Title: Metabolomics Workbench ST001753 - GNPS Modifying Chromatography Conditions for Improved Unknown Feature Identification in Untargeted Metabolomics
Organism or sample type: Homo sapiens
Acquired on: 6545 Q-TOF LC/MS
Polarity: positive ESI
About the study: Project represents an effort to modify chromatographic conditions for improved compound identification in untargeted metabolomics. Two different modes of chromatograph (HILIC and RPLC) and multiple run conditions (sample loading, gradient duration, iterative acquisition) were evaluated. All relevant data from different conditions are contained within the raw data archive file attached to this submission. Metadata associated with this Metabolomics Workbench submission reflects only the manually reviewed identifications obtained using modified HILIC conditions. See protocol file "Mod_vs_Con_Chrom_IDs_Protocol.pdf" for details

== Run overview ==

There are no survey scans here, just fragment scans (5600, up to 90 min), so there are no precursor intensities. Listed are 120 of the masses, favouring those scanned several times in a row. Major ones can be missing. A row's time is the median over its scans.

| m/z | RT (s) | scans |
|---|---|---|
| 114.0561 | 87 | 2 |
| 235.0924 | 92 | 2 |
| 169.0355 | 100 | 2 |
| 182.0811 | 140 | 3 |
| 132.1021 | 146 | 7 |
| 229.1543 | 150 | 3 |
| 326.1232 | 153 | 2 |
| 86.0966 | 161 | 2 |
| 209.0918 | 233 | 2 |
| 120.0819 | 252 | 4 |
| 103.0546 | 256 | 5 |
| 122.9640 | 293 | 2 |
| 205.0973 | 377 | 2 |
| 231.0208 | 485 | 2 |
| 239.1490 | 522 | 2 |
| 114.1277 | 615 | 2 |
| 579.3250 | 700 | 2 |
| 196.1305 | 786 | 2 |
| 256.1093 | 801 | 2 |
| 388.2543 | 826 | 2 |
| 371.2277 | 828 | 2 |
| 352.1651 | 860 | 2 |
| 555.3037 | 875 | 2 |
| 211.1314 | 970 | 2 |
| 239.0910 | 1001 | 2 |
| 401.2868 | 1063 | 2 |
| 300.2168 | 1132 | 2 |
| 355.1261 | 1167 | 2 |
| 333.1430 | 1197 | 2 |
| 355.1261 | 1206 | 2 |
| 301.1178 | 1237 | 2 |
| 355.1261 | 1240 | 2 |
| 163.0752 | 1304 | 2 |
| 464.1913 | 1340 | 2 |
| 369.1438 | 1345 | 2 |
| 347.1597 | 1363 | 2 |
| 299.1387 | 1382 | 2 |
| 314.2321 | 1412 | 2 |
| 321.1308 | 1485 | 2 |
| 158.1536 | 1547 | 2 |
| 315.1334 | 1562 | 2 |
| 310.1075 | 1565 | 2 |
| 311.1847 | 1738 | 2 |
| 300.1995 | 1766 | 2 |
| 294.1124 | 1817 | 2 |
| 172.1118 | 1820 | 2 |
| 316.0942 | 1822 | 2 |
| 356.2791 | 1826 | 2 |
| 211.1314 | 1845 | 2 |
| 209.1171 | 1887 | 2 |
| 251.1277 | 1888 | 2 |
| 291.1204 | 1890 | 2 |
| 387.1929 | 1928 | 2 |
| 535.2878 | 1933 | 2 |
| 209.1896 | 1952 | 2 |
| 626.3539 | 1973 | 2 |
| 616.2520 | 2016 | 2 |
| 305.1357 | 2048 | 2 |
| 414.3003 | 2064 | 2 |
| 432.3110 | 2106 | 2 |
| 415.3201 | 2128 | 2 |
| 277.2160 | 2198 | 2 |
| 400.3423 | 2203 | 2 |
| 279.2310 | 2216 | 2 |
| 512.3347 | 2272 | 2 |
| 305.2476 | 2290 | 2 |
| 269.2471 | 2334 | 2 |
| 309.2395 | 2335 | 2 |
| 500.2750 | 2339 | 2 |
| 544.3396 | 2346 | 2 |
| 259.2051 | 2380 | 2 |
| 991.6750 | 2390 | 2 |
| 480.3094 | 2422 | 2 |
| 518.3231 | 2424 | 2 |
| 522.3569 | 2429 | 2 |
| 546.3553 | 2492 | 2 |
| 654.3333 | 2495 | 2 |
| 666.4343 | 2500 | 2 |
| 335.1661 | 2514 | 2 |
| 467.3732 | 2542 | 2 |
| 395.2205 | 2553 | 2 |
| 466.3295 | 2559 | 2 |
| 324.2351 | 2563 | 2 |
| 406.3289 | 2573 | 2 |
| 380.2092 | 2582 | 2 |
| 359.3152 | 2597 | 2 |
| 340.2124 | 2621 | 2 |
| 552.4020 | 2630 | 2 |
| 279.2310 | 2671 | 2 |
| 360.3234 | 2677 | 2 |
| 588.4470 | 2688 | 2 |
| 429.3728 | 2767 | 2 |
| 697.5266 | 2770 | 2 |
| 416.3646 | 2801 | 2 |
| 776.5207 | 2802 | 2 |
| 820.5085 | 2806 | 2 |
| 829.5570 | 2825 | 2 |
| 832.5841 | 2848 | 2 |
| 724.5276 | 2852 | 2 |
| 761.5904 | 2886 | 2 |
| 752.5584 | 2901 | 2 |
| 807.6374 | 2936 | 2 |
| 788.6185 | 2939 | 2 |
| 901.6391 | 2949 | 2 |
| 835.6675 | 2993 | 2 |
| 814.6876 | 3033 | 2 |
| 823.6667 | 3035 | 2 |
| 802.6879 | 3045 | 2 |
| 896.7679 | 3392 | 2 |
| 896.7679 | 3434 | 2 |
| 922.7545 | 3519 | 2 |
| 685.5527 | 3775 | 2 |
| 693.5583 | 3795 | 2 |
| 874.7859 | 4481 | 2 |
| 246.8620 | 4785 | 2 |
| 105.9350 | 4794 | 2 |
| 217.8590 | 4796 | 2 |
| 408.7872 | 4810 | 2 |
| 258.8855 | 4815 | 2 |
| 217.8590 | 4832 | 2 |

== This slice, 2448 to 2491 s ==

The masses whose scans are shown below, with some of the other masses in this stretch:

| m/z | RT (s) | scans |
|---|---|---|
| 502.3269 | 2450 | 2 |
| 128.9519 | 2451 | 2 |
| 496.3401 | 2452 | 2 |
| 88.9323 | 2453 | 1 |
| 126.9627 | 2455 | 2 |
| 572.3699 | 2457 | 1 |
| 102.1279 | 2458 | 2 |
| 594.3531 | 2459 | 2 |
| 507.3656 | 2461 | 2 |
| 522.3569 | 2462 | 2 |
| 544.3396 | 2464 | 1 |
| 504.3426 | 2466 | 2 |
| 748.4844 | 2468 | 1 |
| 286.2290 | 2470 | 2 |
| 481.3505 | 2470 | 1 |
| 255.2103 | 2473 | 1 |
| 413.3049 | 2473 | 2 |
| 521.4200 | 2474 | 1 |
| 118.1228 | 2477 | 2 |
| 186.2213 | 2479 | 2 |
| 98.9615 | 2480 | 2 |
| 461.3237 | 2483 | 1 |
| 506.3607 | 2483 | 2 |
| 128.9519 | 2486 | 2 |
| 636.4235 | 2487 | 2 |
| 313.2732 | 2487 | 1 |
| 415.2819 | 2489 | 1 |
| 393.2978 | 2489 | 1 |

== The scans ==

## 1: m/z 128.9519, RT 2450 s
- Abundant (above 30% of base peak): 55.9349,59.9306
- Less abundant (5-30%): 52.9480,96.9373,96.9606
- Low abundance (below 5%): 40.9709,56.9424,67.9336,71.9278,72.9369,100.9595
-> Likely inorganic or metal-containing ion. Confidence 0.80.

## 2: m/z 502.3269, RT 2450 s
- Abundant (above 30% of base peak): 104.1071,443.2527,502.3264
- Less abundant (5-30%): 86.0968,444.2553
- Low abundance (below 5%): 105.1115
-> Likely formula C24H50NO6P ([M+Na]+, ion C24H50NNaO6P+). Confidence 1.00.
Peak formulas, by exact mass:
- m/z 86.0968 C5H12N+
- m/z 104.1071 C5H14NO+
- m/z 443.2527 C21H41NaO6P+
- m/z 502.3264 C24H50NNaO6P+ (precursor)

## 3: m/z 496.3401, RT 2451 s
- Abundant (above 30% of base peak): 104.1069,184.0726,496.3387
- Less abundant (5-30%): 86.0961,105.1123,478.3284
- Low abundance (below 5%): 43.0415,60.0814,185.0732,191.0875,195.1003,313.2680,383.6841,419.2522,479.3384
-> Fragments are those of a lysophosphatidylcholine. Mass fits LPC 16:0, C24H50NO7P, as [M+H]+.
Peak formulas, by exact mass:
- m/z 86.0961 C5H12N+
- m/z 104.1069 C5H14NO+
- m/z 184.0726 C5H15NO4P+
- m/z 478.3284 C24H49NO6P+
- m/z 496.3387 C24H51NO7P+ (precursor)

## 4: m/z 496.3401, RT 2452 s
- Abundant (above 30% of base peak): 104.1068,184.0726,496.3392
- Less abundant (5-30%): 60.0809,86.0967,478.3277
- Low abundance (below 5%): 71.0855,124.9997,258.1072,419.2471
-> Lipid: LPC 16:0 (C24H50NO7P, [M+H]+).
Peak formulas, by exact mass:
- m/z 60.0809 C3H10N+
- m/z 86.0967 C5H12N+
- m/z 104.1068 C5H14NO+
- m/z 124.9997 C2H6O4P+
- m/z 184.0726 C5H15NO4P+
- m/z 478.3277 C24H49NO6P+
- m/z 496.3392 C24H51NO7P+ (precursor)

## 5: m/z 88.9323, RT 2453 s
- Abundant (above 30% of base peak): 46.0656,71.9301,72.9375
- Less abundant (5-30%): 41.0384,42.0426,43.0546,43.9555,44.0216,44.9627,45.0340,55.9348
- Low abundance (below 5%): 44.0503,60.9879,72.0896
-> Probably not a sample metabolite as such: iron adduct ion, FeHO2+. Confidence 0.97.

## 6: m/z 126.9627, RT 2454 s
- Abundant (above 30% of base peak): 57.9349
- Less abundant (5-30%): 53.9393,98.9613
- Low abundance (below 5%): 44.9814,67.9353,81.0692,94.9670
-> Likely inorganic or metal-containing ion. Confidence 0.80.

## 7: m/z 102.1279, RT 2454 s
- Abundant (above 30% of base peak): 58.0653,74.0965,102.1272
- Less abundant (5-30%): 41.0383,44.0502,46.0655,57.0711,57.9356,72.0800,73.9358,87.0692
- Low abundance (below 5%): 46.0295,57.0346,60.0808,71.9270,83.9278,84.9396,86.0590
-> [M+H]+ of C6H15N; a weak lead is Triethylamine, CCN(CC)CC or something close to it. Confidence 0.50. Class: Organonitrogen compounds.
Peak formulas, by exact mass:
- m/z 41.0383 C3H5+
- m/z 44.0502 C2H6N+
- m/z 46.0655 C2H8N+
- m/z 57.0711 C4H9+
- m/z 58.0653 C3H8N+
- m/z 72.0800 C4H10N+
- m/z 74.0965 C4H12N+
- m/z 102.1272 C6H16N+ (precursor)
Candidates for C6H15N [M+H]+, with the chance of each:
- 47% Triethylamine, CCN(CC)CC
- 53% other

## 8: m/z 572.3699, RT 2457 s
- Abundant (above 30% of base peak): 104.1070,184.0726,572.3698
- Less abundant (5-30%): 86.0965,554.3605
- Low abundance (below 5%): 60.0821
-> Lipid: LPC 22:4 (C30H54NO7P, [M+H]+). The chain is known only by its carbons and double bonds.
Peak formulas, by exact mass:
- m/z 86.0965 C5H12N+
- m/z 104.1070 C5H14NO+
- m/z 184.0726 C5H15NO4P+
- m/z 554.3605 C30H53NO6P+
- m/z 572.3698 C30H55NO7P+ (precursor)

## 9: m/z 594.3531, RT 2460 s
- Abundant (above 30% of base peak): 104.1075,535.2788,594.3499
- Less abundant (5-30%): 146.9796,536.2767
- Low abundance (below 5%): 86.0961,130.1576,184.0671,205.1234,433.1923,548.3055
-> Comes out with scan 8, and the two masses fit one molecule, C30H54NO7P, as [M+H]+ there and [M+Na]+ here. Tentatively the lipid LPC 22:4 (C30H54NO7P, [M+Na]+). Confidence 0.61.
Peak formulas, by exact mass:
- m/z 86.0961 C5H12N+
- m/z 104.1075 C5H14NO+
- m/z 535.2788 C27H45NaO7P+
- m/z 536.2767 C26H44NNaO7P+
- m/z 594.3499 C30H54NNaO7P+ (precursor)

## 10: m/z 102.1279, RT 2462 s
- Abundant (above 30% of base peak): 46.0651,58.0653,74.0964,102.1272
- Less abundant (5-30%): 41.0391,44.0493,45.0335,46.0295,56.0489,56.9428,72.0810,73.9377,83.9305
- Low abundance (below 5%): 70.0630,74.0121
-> Likely formula C6H15N ([M+H]+, ion C6H16N+). Confidence 0.95.
Peak formulas, by exact mass:
- m/z 41.0391 C3H5+
- m/z 44.0493 C2H6N+
- m/z 46.0651 C2H8N+
- m/z 58.0653 C3H8N+
- m/z 72.0810 C4H10N+
- m/z 74.0964 C4H12N+
- m/z 102.1272 C6H16N+ (precursor)
Candidates for C6H15N [M+H]+, with the chance of each:
- 46% Triethylamine, CCN(CC)CC
- 54% other

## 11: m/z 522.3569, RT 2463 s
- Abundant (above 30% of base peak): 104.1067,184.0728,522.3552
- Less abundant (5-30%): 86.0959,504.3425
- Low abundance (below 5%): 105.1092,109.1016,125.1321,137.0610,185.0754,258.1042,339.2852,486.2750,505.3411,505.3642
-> lysophosphatidylcholine; LPC 18:1; C26H52NO7P; [M+H]+. The chain is known only by its carbons and double bonds.
Peak formulas, by exact mass:
- m/z 86.0959 C5H12N+
- m/z 104.1067 C5H14NO+
- m/z 184.0728 C5H15NO4P+
- m/z 504.3425 C26H51NO6P+
- m/z 522.3552 C26H53NO7P+ (precursor)

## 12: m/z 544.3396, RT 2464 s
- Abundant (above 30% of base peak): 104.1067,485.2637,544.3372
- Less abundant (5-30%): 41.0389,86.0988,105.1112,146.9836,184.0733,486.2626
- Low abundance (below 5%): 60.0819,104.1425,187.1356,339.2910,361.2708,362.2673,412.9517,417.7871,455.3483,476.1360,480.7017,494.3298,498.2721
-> Comes out with scan 11, and together they fit one molecule, C26H52NO7P, as [M+H]+ there and [M+Na]+ here. The ion is then C26H52NNaO7P+.
Peak formulas, by exact mass:
- m/z 41.0389 C3H5+
- m/z 104.1067 C5H14NO+
- m/z 146.9836 C4H4O4P+
- m/z 485.2637 C23H43NaO7P+
- m/z 486.2626 C22H42NNaO7P+
- m/z 544.3372 C26H52NNaO7P+ (precursor)

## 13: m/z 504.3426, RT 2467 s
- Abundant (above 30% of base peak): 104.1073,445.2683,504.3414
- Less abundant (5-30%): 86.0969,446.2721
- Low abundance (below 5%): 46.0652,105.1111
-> Comes out with scan 11, and together they fit one molecule, C26H52NO7P, as [M+H]+ there and [M+H-H2O]+ here. From this scan alone: Tentatively the lipid LPC O-16:0 (C24H52NO6P, [M+Na]+). Confidence 0.64.
Peak formulas, by exact mass:
- m/z 86.0969 C5H12N+
- m/z 104.1073 C5H14NO+
- m/z 445.2683 C21H43NaO6P+
- m/z 504.3414 C24H52NNaO6P+ (precursor)

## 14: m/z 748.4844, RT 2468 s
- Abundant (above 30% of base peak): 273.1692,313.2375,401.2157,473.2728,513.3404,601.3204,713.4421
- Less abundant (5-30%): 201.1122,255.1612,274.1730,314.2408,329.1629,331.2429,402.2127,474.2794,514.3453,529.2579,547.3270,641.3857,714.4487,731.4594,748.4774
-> Mass differences fit NH3 to 731.4594.

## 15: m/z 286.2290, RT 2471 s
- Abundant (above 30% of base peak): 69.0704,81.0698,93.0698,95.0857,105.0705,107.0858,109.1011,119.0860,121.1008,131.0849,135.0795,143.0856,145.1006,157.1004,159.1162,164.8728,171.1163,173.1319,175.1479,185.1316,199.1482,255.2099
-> Small ions: 145.1006 C11H13+, 143.0856 C11H11+, 121.1008 C9H13+, 119.0860 C9H11+, 109.1011 C8H13+, 107.0858 C8H11+, 105.0705 C8H9+, 95.0857 C7H11+, 93.0698 C7H9+, 81.0698 C6H9+, 69.0704 C5H9+.

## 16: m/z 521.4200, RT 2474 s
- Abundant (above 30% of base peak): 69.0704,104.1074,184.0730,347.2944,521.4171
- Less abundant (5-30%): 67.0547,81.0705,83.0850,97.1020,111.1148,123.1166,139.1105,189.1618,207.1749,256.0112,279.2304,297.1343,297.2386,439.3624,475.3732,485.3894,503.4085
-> Mass differences fit H2O to 503.4085. Small ions: 123.1166 C9H15+, 104.1074 C5H14NO+, 97.1020 C7H13+, 83.0850 C6H11+, 81.0705 C6H9+, 69.0704 C5H9+, 67.0547 C5H7+.

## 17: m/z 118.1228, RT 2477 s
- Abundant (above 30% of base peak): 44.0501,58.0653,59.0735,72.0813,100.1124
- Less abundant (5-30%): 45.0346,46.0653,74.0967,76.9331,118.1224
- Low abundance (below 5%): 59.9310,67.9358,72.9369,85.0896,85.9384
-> [M+H]+ of C6H15NO, probably N,N-Diethylethanolamine, CCN(CC)CCO. Confidence 0.80.
Peak formulas, by exact mass:
- m/z 44.0501 C2H6N+
- m/z 45.0346 C2H5O+
- m/z 46.0653 C2H8N+
- m/z 58.0653 C3H8N+
- m/z 72.0813 C4H10N+
- m/z 74.0967 C4H12N+
- m/z 100.1124 C6H14N+
- m/z 118.1224 C6H16NO+ (precursor)
Candidates for C6H15NO [M+H]+, with the chance of each:
- 80% N,N-Diethylethanolamine, CCN(CC)CCO
- 20% other

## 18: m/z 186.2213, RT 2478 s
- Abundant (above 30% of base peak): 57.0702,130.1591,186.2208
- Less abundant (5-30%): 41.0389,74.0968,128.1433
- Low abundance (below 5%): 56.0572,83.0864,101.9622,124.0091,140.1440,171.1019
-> Composition C12H28N+; not identified further. Confidence 1.00. Class: Organonitrogen compounds.
Peak formulas, by exact mass:
- m/z 41.0389 C3H5+
- m/z 57.0702 C4H9+
- m/z 74.0968 C4H12N+
- m/z 128.1433 C8H18N+
- m/z 130.1591 C8H20N+
- m/z 186.2208 C12H28N+ (precursor)

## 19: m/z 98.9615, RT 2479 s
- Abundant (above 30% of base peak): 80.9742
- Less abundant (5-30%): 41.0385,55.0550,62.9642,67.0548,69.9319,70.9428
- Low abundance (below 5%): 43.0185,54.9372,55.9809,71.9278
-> Likely inorganic or metal-containing ion. Confidence 0.80.

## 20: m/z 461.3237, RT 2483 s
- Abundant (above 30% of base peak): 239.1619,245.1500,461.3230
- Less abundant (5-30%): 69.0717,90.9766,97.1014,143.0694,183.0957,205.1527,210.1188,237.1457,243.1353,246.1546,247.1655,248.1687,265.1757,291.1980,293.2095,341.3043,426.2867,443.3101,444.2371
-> Mass differences fit H2O + NH3 to 426.2867. Small ions: 97.1014 C7H13+.

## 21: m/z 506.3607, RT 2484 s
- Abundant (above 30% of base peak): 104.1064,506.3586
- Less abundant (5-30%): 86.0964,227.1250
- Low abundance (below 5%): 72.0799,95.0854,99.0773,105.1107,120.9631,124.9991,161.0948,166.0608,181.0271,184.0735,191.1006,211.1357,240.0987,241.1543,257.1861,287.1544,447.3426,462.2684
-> Tentatively the lipid LPC O-18:2 (C26H52NO6P, [M+H]+). Confidence 0.67.
Peak formulas, by exact mass:
- m/z 72.0799 C4H10N+
- m/z 86.0964 C5H12N+
- m/z 95.0854 C7H11+
- m/z 104.1064 C5H14NO+
- m/z 124.9991 C2H6O4P+
- m/z 161.0948 C11H13O+
- m/z 184.0735 C5H15NO4P+
- m/z 240.0987 C8H19NO5P+
- m/z 241.1543 C10H26O4P+
- m/z 506.3586 C26H53NO6P+ (precursor)

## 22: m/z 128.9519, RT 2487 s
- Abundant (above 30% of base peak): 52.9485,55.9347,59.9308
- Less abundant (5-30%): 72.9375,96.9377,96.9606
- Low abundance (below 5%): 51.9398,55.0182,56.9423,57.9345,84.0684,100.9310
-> Likely inorganic or metal-containing ion. Confidence 0.80.

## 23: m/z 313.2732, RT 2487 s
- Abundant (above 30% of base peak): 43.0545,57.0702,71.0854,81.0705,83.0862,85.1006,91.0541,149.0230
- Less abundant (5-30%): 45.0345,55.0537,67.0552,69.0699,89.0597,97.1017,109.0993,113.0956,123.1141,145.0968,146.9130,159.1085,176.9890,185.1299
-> Composition C19H37O3+; not identified further. Confidence 1.00.
Peak formulas, by exact mass:
- m/z 43.0545 C3H7+
- m/z 45.0345 C2H5O+
- m/z 55.0537 C4H7+
- m/z 57.0702 C4H9+
- m/z 67.0552 C5H7+
- m/z 69.0699 C5H9+
- m/z 71.0854 C5H11+
- m/z 81.0705 C6H9+
- m/z 83.0862 C6H11+
- m/z 85.1006 C6H13+
- m/z 91.0541 C7H7+
- m/z 97.1017 C7H13+
- m/z 113.0956 C7H13O+

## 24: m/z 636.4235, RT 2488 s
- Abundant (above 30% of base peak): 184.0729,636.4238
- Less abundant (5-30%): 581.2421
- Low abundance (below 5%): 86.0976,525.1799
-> Likely formula C32H62NO9P ([M+H]+, ion C32H63NO9P+). Confidence 0.84. Class: Glycerophospholipids.
Peak formulas, by exact mass:
- m/z 184.0729 C5H15NO4P+
- m/z 636.4238 C32H63NO9P+ (precursor)

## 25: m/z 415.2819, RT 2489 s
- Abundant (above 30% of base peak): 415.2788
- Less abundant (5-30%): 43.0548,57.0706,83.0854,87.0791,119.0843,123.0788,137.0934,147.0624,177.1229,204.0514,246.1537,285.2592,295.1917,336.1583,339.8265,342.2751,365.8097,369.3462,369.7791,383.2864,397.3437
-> Tentative composition C24H40NaO4+. Confidence 0.55.
Peak formulas, by exact mass:
- m/z 43.0548 C3H7+
- m/z 57.0706 C4H9+
- m/z 83.0854 C6H11+
- m/z 87.0791 C5H11O+
- m/z 123.0788 C6H12NaO+
- m/z 137.0934 C7H14NaO+
- m/z 285.2592 C21H33+
- m/z 295.1917 C17H27O4+
- m/z 415.2788 C24H40NaO4+ (precursor)

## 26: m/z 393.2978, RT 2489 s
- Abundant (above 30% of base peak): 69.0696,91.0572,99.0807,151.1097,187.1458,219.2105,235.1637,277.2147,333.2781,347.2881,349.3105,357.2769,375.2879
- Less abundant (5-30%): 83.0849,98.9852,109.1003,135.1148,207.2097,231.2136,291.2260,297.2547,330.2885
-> Tentative composition C24H41O4+. Confidence 0.78.
Peak formulas, by exact mass:
- m/z 69.0696 C5H9+
- m/z 83.0849 C6H11+
- m/z 99.0807 C6H11O+
- m/z 109.1003 C8H13+
- m/z 207.2097 C15H27+
- m/z 219.2105 C16H27+
- m/z 277.2147 C18H29O2+
- m/z 333.2781 C22H37O2+
- m/z 349.3105 C23H41O2+
- m/z 357.2769 C24H37O2+
- m/z 375.2879 C24H39O3+

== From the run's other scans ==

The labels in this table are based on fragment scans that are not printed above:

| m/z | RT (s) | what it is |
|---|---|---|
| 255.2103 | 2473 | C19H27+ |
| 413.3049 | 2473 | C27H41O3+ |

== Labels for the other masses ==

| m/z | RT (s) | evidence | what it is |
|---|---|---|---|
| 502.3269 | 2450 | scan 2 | probably C24H50NO6P [M+Na]+ |
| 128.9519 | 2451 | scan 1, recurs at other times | probably an inorganic or metal-containing ion (perhaps background, or a peak's tail) |
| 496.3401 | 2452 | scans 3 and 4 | LPC 16:0, C24H50NO7P [M+H]+ |
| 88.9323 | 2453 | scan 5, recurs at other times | probably an iron adduct ion (perhaps background, or a peak's tail) |
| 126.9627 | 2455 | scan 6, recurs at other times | probably an inorganic or metal-containing ion (perhaps background, or a peak's tail) |
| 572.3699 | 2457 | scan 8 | LPC 22:4, C30H54NO7P [M+H]+ |
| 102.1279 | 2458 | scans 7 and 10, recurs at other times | tentatively Triethylamine or an isomer, C6H15N [M+H]+, usually a lab contaminant (perhaps background, or a peak's tail) |
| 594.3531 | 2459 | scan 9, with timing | probably [M+Na]+ of the molecule that gives 572.3699 (LPC 22:4) |
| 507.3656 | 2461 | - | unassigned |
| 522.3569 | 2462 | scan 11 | LPC 18:1, C26H52NO7P [M+H]+ |
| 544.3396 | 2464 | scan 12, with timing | probably [M+Na]+ of the molecule that gives 522.3569 (LPC 18:1) |
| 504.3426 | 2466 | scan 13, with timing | tentatively LPC O-16:0, C24H52NO6P [M+Na]+, though it may just be [M+H-H2O]+ of the molecule that gives 522.3569 (LPC 18:1) |
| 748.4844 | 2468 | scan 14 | unassigned |
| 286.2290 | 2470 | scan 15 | unassigned |
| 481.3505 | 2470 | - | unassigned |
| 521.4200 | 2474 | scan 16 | unassigned |
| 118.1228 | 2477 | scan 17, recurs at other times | likely N,N-Diethylethanolamine, C6H15NO [M+H]+, usually a lab contaminant (perhaps background, or a peak's tail) |
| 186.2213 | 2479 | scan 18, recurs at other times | C12H28N+ (perhaps background, or a peak's tail) |
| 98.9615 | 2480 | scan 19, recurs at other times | probably an inorganic or metal-containing ion (perhaps background, or a peak's tail) |
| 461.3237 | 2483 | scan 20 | unassigned |
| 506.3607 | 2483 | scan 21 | tentatively LPC O-18:2, C26H52NO6P [M+H]+ |
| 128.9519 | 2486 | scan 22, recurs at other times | probably an inorganic or metal-containing ion (perhaps background, or a peak's tail) |
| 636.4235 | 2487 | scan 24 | probably C32H62NO9P [M+H]+ |
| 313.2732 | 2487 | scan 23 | C19H37O3+ |
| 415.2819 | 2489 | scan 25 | tentatively C24H40NaO4+ |
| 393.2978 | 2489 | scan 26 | tentatively C24H41O4+ |

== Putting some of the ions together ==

- At 2457 s, 2 masses probably come from one molecule, LPC 22:4 (C30H54NO7P): 572.3699 [M+H]+ and 594.3531 [M+Na]+.
- At 2462 s, 2 masses probably come from one molecule, LPC 18:1 (C26H52NO7P): 522.3569 [M+H]+ and 544.3396 [M+Na]+.